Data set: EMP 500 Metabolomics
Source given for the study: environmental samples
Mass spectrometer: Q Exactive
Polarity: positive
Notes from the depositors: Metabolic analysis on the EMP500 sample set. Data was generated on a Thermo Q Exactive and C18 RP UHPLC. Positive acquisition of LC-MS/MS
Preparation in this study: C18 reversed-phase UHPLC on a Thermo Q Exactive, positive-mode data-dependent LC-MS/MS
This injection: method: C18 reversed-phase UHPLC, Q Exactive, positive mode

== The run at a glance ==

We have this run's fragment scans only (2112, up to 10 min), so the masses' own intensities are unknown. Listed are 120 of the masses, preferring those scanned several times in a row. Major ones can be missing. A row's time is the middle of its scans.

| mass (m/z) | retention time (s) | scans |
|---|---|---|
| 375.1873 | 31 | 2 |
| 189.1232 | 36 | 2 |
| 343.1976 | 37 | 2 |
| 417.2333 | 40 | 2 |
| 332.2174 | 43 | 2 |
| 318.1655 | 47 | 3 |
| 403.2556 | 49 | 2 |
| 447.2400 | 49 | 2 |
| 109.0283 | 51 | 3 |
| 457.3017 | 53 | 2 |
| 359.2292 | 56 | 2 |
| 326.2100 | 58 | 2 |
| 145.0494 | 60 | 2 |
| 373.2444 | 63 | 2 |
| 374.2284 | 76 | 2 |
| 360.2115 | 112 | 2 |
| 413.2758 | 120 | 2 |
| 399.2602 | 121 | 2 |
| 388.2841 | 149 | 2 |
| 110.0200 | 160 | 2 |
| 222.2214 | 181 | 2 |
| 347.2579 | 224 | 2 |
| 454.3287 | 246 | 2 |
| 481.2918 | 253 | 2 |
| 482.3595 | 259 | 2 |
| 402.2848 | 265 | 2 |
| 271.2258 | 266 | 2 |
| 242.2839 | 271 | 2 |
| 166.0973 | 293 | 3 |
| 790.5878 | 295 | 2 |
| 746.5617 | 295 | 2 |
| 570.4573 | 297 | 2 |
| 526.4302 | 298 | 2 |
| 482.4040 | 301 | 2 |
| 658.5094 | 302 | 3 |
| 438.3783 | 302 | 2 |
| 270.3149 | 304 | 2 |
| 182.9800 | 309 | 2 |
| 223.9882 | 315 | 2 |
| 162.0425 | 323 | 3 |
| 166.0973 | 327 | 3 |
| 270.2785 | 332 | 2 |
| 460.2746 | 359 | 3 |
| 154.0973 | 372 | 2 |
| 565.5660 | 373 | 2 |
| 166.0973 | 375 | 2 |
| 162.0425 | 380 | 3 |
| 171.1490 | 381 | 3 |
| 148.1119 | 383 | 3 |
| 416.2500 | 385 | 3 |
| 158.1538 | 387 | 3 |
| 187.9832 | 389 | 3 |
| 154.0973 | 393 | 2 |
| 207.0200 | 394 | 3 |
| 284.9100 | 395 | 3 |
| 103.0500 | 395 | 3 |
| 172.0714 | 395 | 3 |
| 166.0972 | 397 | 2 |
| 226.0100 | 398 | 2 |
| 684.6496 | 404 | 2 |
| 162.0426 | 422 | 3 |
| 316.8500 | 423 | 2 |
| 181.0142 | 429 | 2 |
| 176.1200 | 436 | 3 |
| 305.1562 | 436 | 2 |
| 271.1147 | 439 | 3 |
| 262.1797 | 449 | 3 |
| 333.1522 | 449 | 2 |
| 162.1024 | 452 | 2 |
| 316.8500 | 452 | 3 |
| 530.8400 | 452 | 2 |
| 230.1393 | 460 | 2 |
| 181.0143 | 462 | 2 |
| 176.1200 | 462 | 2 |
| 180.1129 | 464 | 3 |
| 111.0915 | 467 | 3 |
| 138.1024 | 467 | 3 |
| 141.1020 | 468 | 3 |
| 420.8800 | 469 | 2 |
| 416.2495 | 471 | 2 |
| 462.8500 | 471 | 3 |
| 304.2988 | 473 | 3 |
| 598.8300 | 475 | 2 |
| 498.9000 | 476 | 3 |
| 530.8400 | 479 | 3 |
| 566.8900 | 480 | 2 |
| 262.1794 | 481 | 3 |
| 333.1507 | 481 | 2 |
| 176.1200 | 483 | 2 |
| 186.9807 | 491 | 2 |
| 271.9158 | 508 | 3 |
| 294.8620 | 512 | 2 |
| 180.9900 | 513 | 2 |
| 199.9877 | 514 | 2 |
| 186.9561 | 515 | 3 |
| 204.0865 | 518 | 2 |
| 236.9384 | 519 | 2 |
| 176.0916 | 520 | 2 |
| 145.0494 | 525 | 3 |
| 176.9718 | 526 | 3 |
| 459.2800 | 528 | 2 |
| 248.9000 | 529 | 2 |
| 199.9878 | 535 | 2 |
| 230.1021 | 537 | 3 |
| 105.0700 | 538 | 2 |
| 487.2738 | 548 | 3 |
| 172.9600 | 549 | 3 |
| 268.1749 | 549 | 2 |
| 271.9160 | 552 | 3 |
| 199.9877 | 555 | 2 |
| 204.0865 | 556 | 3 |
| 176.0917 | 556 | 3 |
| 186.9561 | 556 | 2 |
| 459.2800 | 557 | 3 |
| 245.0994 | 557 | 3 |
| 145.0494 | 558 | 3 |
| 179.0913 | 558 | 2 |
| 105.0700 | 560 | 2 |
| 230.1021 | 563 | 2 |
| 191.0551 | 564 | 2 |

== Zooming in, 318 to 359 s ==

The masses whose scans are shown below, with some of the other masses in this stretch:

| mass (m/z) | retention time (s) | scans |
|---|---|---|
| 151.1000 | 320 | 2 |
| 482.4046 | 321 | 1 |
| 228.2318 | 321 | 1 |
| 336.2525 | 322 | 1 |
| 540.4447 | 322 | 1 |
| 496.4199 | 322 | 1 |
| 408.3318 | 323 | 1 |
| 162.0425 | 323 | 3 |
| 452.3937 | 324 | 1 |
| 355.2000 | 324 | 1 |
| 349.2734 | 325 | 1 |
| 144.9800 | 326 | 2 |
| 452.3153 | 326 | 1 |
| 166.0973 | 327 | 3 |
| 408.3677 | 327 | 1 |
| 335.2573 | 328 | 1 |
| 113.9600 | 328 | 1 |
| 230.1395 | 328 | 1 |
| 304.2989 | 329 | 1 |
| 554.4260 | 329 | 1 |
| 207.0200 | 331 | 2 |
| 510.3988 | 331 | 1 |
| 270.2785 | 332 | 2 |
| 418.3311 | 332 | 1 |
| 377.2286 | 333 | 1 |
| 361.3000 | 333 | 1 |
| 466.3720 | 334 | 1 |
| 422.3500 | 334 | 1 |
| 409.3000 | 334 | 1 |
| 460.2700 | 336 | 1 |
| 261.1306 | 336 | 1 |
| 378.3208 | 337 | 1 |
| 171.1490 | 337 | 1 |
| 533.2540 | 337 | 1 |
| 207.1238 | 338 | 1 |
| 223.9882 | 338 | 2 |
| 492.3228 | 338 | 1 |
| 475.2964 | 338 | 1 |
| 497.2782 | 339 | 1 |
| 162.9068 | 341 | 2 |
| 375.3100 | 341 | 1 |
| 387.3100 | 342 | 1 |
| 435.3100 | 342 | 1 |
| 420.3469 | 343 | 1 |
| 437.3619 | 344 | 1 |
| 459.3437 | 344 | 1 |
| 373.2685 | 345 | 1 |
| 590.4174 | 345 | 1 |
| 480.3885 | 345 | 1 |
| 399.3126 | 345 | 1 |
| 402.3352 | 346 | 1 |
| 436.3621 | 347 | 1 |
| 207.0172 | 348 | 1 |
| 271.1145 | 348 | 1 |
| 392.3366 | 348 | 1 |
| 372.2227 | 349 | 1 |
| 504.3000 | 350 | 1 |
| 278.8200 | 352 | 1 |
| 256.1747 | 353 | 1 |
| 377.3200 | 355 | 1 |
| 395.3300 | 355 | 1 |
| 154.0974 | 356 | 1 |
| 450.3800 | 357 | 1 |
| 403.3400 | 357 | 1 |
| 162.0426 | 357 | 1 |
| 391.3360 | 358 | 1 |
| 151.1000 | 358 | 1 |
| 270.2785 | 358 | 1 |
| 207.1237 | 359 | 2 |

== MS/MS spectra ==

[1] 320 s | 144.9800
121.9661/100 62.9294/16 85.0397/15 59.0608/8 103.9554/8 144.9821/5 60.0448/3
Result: Likely inorganic or metal-containing ion. This scan alone may not settle the call.

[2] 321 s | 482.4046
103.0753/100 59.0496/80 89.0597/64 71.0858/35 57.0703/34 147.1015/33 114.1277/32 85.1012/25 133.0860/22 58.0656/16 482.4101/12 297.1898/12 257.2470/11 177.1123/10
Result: Ion formula C25H56NO7+; adduct and structure open. Likely class: Organooxygen compounds.
Assigned peaks:
- 482.4101 C25H56NO7+ precursor
- 297.1898 C13H29O7+
- 257.2470 C16H33O2+
- 147.1015 C7H15O3+
- 103.0753 C5H11O2+
- 85.1012 C6H13+
- 71.0858 C5H11+
- 59.0496 C3H7O+
- 57.0703 C4H9+

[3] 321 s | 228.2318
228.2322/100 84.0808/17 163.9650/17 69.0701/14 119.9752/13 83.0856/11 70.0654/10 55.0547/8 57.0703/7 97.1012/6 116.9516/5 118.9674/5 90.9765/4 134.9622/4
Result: Ion C14H30NO+, likely [M+H]+ of C14H29NO; structure open.
Assigned peaks:
- 228.2322 C14H30NO+ precursor
- 97.1012 C7H13+
- 84.0808 C5H10N+
- 83.0856 C6H11+
- 70.0654 C4H8N+
- 69.0701 C5H9+
- 57.0703 C4H9+
- 55.0547 C4H7+

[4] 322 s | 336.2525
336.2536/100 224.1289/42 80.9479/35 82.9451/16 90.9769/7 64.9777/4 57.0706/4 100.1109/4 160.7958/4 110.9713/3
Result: Best ion formula, uncertain: C20H34NO3+. This scan alone may not settle the call.

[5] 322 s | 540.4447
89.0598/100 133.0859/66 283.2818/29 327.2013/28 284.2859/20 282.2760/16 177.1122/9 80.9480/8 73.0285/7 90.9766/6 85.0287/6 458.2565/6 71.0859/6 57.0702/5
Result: Ion C28H62NO8+, likely [M+NH4]+ of C28H58O8; structure open. Likely class: Organooxygen compounds. This scan alone may not settle the call.
Assigned peaks:
- 327.2013 C14H31O8+
- 85.0287 C4H5O2+
- 73.0285 C3H5O2+
- 71.0859 C5H11+
- 57.0702 C4H9+
Structure candidates for C28H58O8 [M+NH4]+, most likely first:
- 49% CCCCCCCCCCCCCCOCCOCCOCCOCCOCCOCCOCCO
- 51% something else

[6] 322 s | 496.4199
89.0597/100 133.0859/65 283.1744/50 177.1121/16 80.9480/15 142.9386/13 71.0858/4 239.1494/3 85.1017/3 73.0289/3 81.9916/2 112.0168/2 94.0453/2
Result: Ion C26H58NO7+, likely [M+NH4]+ of C26H54O7; structure open. Likely class: Organooxygen compounds.
Assigned peaks:
- 283.1744 C12H27O7+

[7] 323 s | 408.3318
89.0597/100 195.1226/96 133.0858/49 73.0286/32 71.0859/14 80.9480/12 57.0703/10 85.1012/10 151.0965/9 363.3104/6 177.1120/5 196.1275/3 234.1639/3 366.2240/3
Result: Tentatively 2-[2-[2-(2-dodecoxyethoxy)ethoxy]ethoxy]ethyl formate, CCCCCCCCCCCCOCCOCCOCCOCCOC=O or a related isomer (C21H42O6, [M+NH4]+). Likely class: Carboxylic acids and derivatives.
Assigned peaks:
- 363.3104 C20H43O5+ (CH3NO lost)
- 195.1226 C8H19O5+
- 151.0965 C6H15O4+
- 85.1012 C6H13+
- 73.0286 C3H5O2+
- 71.0859 C5H11+
- 57.0703 C4H9+

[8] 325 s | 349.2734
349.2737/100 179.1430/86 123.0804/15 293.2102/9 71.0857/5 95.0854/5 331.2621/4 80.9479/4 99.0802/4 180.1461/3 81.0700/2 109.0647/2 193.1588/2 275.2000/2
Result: Ion formula C22H37O3+; adduct and structure open.
Assigned peaks:
- 349.2737 C22H37O3+ precursor
- 331.2621 C22H35O2+ (H2O lost)
- 293.2102 C18H29O3+ (C4H8 lost)
- 179.1430 C12H19O+
- 123.0804 C8H11O+
- 99.0802 C6H11O+
- 95.0854 C7H11+
- 71.0857 C5H11+

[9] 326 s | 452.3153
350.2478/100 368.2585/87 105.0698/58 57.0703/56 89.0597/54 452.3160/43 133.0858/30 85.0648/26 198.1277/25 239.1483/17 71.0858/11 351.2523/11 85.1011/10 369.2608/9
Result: Ion C29H42NO3+, likely [M+H]+ of C29H41NO3; structure open.
Assigned peaks:
- 452.3160 C29H42NO3+ precursor
- 368.2585 C24H34NO2+ (C5H8O lost)
- 350.2478 C24H32NO+
- 198.1277 C14H16N+
- 105.0698 C8H9+
- 85.1011 C6H13+
- 85.0648 C5H9O+
- 71.0858 C5H11+
- 57.0703 C4H9+

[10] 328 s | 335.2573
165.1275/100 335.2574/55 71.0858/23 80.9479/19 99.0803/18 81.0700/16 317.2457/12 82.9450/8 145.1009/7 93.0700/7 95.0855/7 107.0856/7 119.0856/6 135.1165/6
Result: Ion formula C21H35O3+; adduct and structure open.
Assigned peaks:
- 335.2574 C21H35O3+ precursor
- 165.1275 C11H17O+
- 145.1009 C11H13+
- 135.1165 C10H15+
- 119.0856 C9H11+
- 107.0856 C8H11+
- 99.0803 C6H11O+
- 95.0855 C7H11+
- 93.0700 C7H9+
- 81.0700 C6H9+
- 71.0858 C5H11+

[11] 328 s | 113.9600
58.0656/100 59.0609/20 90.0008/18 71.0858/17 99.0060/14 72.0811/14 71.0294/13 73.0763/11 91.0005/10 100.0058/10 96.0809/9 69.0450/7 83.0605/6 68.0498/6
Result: Not annotated.

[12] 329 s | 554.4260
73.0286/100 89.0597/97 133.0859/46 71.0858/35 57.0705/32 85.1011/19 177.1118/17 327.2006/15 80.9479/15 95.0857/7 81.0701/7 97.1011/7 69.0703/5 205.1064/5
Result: Ion C28H60NO9+, likely [M+NH4]+ of C28H56O9; structure open.
Assigned peaks:
- 327.2006 C14H31O8+
- 205.1064 C9H17O5+
- 177.1118 C8H17O4+
- 133.0859 C6H13O3+
- 97.1011 C7H13+
- 95.0857 C7H11+
- 89.0597 C4H9O2+
- 85.1011 C6H13+
- 81.0701 C6H9+
- 73.0286 C3H5O2+
- 71.0858 C5H11+
- 69.0703 C5H9+
- 57.0705 C4H9+
Structure candidates for C28H56O9 [M+NH4]+, most likely first:
- 25% CCCCCCCCCCCCCC(=O)OCCOCCOCCOCCOCCOCCOCCO
- 75% something else

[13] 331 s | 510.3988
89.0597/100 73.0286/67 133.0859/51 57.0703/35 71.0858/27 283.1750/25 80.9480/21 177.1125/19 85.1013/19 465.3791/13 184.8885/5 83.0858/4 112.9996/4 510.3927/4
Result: Ion C26H56NO8+, likely [M+NH4]+ of C26H52O8; structure open. Likely class: Carboxylic acids and derivatives.
Assigned peaks:
- 465.3791 C25H53O7+ (CH3NO lost)
- 283.1750 C12H27O7+
- 177.1125 C8H17O4+
- 133.0859 C6H13O3+
- 89.0597 C4H9O2+
- 85.1013 C6H13+
- 83.0858 C6H11+
- 73.0286 C3H5O2+
- 71.0858 C5H11+
- 57.0703 C4H9+
Structure candidates for C26H52O8 [M+NH4]+, most likely first:
- 5% CCCCCCCCCCCCCOCCOCCOCCOCCOCCOCCOC=O (in silico)
- 5% CCCCCCCCCCCCCC(=O)OCCOCCOCCOCCOCCOCCO
- 90% something else

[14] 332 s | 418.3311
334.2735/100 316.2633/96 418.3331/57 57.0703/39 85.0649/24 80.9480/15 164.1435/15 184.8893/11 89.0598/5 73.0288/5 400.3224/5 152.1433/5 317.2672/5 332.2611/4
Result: Ion formula C26H44NO3+; adduct and structure open.
Assigned peaks:
- 418.3331 C26H44NO3+ precursor
- 400.3224 C26H42NO2+ (H2O lost)
- 334.2735 C21H36NO2+ (C5H8O lost)
- 316.2633 C21H34NO+
- 164.1435 C11H18N+
- 152.1433 C10H18N+
- 85.0649 C5H9O+
- 73.0288 C3H5O2+
- 57.0703 C4H9+

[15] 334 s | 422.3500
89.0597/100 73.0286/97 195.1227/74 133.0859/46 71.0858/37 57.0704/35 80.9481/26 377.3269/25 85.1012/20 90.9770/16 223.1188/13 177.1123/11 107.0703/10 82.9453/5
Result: Ion C22H48NO6+, likely [M+NH4]+ of C22H44O6; structure open. Likely class: Carboxylic acids and derivatives.
Assigned peaks:
- 377.3269 C21H45O5+ (CH3NO lost)
- 195.1227 C8H19O5+
- 107.0703 C4H11O3+
- 85.1012 C6H13+
- 73.0286 C3H5O2+
- 71.0858 C5H11+
- 57.0704 C4H9+
Structure candidates for C22H44O6 [M+NH4]+, most likely first:
- 20% CCCCCCCCCCCCCOCCOCCOCCOCCOC=O (in silico)
- 80% something else

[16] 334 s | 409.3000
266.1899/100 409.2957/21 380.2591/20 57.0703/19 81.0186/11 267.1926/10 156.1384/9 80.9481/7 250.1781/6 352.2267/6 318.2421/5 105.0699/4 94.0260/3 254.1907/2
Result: Small ions: 156.1384 C9H18NO+, 57.0703 C4H9+.

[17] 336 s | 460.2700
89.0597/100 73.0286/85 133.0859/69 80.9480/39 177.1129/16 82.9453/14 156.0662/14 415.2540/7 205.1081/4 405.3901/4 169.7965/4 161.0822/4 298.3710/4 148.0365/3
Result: Small ions: 156.0662 C7H10NO3+, 133.0859 C6H13O3+, 89.0597 C4H9O2+, 73.0286 C3H5O2+. Tentative formulas, best first: C26H38NO6+ 0.32.

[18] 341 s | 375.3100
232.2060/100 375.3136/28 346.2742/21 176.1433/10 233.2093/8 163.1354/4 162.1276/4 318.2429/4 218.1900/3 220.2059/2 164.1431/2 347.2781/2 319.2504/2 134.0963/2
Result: Tentative formulas, best first: C22H39N4O+ 0.08.

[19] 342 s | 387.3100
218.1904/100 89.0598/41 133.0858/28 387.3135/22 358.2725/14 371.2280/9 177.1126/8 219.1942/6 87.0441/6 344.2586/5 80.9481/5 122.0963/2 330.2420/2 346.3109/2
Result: Small ions: 133.0858 C6H13O3+, 89.0598 C4H9O2+, 87.0441 C4H7O2+.

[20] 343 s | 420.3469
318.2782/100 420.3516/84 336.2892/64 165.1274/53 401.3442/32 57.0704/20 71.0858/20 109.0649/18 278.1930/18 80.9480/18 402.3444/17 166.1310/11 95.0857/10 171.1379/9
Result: Tentative formulas, best first: C26H46NO3+ 0.51. If right, neutral C26H45NO3, [M+H]+. Under C26H46NO3+: fragment formulas: 336.2892 C21H38NO2+, 318.2782 C21H36NO+, 171.1379 C10H19O2+, 165.1274 C11H17O+, 109.0649 C7H9O+, 95.0857 C7H11+, 71.0858 C5H11+, 57.0704 C4H9+.

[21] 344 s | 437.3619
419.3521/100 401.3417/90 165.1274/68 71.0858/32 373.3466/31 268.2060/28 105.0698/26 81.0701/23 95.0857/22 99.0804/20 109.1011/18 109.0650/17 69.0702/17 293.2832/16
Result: Ion formula C27H49O4+; adduct and structure open.
Assigned peaks:
- 419.3521 C27H47O3+ (H2O lost)
- 401.3417 C27H45O2+ (2 H2O lost)
- 373.3466 C26H45O+ (CH2O2 + H2O lost)
- 293.2832 C20H37O+
- 165.1274 C11H17O+
- 109.1011 C8H13+
- 109.0650 C7H9O+
- 105.0698 C8H9+
- 99.0804 C6H11O+
- 95.0857 C7H11+
- 81.0701 C6H9+
- 71.0858 C5H11+
- 69.0702 C5H9+

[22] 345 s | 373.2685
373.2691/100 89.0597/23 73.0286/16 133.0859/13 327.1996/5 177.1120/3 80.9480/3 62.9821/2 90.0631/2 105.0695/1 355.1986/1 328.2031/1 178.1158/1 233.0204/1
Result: Small ions: 133.0859 C6H13O3+, 105.0695 C8H9+, 89.0597 C4H9O2+, 73.0286 C3H5O2+. Tentative formulas, best first: C19H37N2O5+ 0.45.

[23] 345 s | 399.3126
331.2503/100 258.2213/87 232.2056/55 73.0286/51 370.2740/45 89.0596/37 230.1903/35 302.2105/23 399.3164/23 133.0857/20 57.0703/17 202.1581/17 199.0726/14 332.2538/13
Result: Mass differences fit C5H8 to 331.2503. Small ions: 89.0596 C4H9O2+, 73.0286 C3H5O2+, 57.0703 C4H9+.

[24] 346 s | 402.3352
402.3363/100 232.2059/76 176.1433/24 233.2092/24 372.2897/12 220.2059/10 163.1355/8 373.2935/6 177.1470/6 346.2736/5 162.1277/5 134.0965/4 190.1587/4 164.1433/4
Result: Small ions: 164.1433 C11H18N+, 162.1277 C11H16N+, 134.0965 C9H12N+.

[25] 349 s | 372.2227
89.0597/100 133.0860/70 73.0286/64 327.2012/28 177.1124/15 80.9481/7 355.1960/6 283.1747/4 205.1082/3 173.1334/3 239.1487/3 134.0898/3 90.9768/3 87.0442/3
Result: Ion C15H34NO9+, likely [M+NH4]+ of C15H30O9; structure open. Likely class: Carboxylic acids and derivatives.
Assigned peaks:
- 355.1960 C15H31O9+ (NH3 lost)
- 327.2012 C14H31O8+ (CH3NO lost)
- 177.1124 C8H17O4+
- 133.0860 C6H13O3+
- 89.0597 C4H9O2+
- 73.0286 C3H5O2+
Structure candidates for C15H30O9 [M+NH4]+, most likely first:
- 22% O=COCCOCCOCCOCCOCCOCCOCCO (in silico)
- 5% O=C(O)CCOCCOCCOCCOCCOCCOCCO
- 73% something else

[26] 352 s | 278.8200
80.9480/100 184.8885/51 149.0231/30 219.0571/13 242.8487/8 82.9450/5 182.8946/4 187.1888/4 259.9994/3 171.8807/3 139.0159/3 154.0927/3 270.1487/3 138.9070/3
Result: Likely inorganic or metal-containing ion.

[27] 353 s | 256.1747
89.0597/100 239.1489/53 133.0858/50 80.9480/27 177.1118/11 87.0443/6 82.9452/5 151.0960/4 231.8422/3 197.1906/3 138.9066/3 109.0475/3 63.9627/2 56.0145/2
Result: Likely pentaethylene glycol, OCCOCCOCCOCCOCCO (C10H22O6, [M+NH4]+). Likely class: Organooxygen compounds.
Assigned peaks:
- 239.1489 C10H23O6+ (NH3 lost)
- 177.1118 C8H17O4+ from *CCOCCOCCOCCO
- 133.0858 C6H13O3+ from *CCOCCOCCO
- 89.0597 C4H9O2+ from *CCOCCO
- 87.0443 C4H7O2+
Structure candidates for C10H22O6 [M+NH4]+, most likely first:
- 89% pentaethylene glycol, OCCOCCOCCOCCOCCO
- 11% something else

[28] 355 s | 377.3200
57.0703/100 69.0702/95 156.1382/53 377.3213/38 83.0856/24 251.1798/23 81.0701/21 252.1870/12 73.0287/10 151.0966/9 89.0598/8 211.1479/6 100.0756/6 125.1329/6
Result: Ion formula C28H41+; adduct and structure open. Likely class: Steroids and steroid derivatives.
Assigned peaks:
- 377.3213 C28H41+ precursor
- 252.1870 C19H24+•
- 251.1798 C19H23+
- 211.1479 C16H19+
- 125.1329 C9H17+
- 83.0856 C6H11+
- 81.0701 C6H9+
- 69.0702 C5H9+
- 57.0703 C4H9+

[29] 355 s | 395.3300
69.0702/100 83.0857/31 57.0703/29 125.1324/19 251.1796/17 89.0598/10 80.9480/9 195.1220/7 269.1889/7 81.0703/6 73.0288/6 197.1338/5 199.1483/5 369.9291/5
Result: Ion formula C28H43O+; adduct and structure open. Likely class: Steroids and steroid derivatives. This scan alone may not settle the call.
Assigned peaks:
- 269.1889 C19H25O+
- 251.1796 C19H23+
- 199.1483 C15H19+
- 125.1324 C9H17+
- 83.0857 C6H11+
- 81.0703 C6H9+
- 69.0702 C5H9+
- 57.0703 C4H9+

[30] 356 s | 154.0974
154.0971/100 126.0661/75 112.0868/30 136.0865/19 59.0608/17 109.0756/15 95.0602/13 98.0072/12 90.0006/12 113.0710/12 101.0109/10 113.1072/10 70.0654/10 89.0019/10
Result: Ion C7H12N3O+, likely [M+H]+ of C7H11N3O; structure open.
Assigned peaks:
- 154.0971 C7H12N3O+ precursor
- 136.0865 C7H10N3+ (H2O lost)
- 126.0661 C5H8N3O+ (C2H4 lost)
- 113.0710 C5H9N2O+ (C2H3N lost)
- 112.0868 C5H10N3+ (C2H2O lost)
- 109.0756 C6H9N2+ (CH3NO lost)
- 95.0602 C5H7N2+ (C2H5NO lost)
- 70.0654 C4H8N+ (C3H4N2O lost)
- 59.0608 C2H7N2+ (C5H5NO lost)
Structure candidates for C7H11N3O [M+H]+, most likely first:
- 24% N-Acetylhistamine, CC(=O)NCCc1c[nH]cn1
- 76% something else

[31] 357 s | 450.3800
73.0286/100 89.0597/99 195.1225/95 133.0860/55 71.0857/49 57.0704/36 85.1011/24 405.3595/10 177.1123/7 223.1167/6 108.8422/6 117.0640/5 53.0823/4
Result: Ion C24H52NO6+, likely [M+NH4]+ of C24H48O6; structure open. Likely class: Carboxylic acids and derivatives.
Assigned peaks:
- 223.1167 C9H19O6+
- 195.1225 C8H19O5+
- 85.1011 C6H13+
- 73.0286 C3H5O2+
- 71.0857 C5H11+
- 57.0704 C4H9+
Structure candidates for C24H48O6 [M+NH4]+, most likely first:
- 20% CCCCCCCCCCCCCCCOCCOCCOCCOCCOC=O (in silico)
- 80% something else

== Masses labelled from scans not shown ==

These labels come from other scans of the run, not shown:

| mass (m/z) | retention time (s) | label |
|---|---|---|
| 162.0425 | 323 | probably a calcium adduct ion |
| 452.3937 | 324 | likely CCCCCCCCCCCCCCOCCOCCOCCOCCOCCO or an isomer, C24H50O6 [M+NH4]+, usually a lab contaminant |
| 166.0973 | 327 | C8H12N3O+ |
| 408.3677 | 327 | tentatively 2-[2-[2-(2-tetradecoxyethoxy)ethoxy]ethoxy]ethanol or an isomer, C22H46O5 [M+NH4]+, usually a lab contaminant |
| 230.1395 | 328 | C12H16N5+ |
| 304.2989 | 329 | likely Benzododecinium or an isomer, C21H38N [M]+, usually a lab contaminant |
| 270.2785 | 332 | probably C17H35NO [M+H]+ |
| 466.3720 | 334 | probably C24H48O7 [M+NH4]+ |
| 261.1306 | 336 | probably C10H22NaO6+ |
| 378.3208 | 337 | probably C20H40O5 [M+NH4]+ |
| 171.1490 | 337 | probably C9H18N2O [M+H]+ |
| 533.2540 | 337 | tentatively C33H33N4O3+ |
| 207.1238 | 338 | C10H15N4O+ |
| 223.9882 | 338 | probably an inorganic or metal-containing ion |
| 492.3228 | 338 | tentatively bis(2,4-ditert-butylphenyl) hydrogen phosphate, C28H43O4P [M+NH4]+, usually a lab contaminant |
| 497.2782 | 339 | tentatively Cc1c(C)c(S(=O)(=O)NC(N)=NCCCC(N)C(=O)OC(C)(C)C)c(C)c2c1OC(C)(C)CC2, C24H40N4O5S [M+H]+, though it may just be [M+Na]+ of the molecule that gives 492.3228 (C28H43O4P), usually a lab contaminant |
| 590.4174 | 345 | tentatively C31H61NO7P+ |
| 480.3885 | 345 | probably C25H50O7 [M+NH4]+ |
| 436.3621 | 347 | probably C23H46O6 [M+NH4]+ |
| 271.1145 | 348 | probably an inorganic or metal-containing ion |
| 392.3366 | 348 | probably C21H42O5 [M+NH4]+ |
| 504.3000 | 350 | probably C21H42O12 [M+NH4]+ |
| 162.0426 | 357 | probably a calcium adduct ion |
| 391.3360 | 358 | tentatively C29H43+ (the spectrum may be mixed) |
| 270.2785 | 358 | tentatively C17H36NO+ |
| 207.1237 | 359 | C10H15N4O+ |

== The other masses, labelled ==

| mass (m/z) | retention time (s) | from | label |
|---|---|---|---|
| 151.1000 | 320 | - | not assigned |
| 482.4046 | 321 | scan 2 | C25H56NO7+, in a PEG-type series, so probably a contaminant |
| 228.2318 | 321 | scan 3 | probably C14H29NO [M+H]+ |
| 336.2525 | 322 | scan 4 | tentatively C20H34NO3+ |
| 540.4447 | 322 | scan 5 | probably C28H58O8 [M+NH4]+, in a PEG-type series, so probably a contaminant |
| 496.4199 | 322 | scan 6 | probably C26H54O7 [M+NH4]+, in a PEG-type series, so probably a contaminant |
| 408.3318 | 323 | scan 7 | tentatively 2-[2-[2-(2-dodecoxyethoxy)ethoxy]ethoxy]ethyl formate or an isomer, C21H42O6 [M+NH4]+, usually a lab contaminant |
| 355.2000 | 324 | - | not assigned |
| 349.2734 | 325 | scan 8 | C22H37O3+ |
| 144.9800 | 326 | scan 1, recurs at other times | probably an inorganic or metal-containing ion (perhaps background, or a peak's tail) |
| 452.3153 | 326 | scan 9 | probably C29H41NO3 [M+H]+ |
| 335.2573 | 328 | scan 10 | C21H35O3+ |
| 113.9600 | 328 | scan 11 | not assigned |
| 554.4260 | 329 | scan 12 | probably C28H56O9 [M+NH4]+ |
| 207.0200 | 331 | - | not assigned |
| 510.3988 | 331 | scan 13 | probably C26H52O8 [M+NH4]+ |
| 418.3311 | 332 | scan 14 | C26H44NO3+ |
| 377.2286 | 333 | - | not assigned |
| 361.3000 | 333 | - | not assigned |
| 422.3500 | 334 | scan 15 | probably C22H44O6 [M+NH4]+ |
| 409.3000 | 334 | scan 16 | not assigned |
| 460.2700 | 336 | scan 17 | not assigned |
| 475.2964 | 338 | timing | probably [M+H]+ of the molecule that gives 492.3228 (C28H43O4P), usually a lab contaminant |
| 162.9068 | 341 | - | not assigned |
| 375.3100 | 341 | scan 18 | not assigned |
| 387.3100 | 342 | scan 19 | not assigned |
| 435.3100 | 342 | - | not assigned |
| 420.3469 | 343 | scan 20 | not assigned |
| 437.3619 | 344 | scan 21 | C27H49O4+ |
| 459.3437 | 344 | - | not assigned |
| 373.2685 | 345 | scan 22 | not assigned |
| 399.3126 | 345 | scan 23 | not assigned |
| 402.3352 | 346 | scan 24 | not assigned |
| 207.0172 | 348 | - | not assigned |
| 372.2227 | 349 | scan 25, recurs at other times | probably C15H30O9 [M+NH4]+ (perhaps background, or a peak's tail) |
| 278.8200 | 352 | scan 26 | probably an inorganic or metal-containing ion |
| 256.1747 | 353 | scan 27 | likely pentaethylene glycol, C10H22O6 [M+NH4]+, usually a lab contaminant |
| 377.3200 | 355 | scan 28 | C28H41+ |
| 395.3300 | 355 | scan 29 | probably C28H43O+ |
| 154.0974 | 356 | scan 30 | probably C7H11N3O [M+H]+ |
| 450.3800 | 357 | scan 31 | probably C24H48O6 [M+NH4]+ |
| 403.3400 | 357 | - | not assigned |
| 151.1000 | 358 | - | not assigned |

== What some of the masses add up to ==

- At 338 s, 2 masses probably come from one molecule, tentatively bis(2,4-ditert-butylphenyl) hydrogen phosphate (C28H43O4P), usually a lab contaminant: 492.3228 [M+NH4]+ and 475.2964 [M+H]+.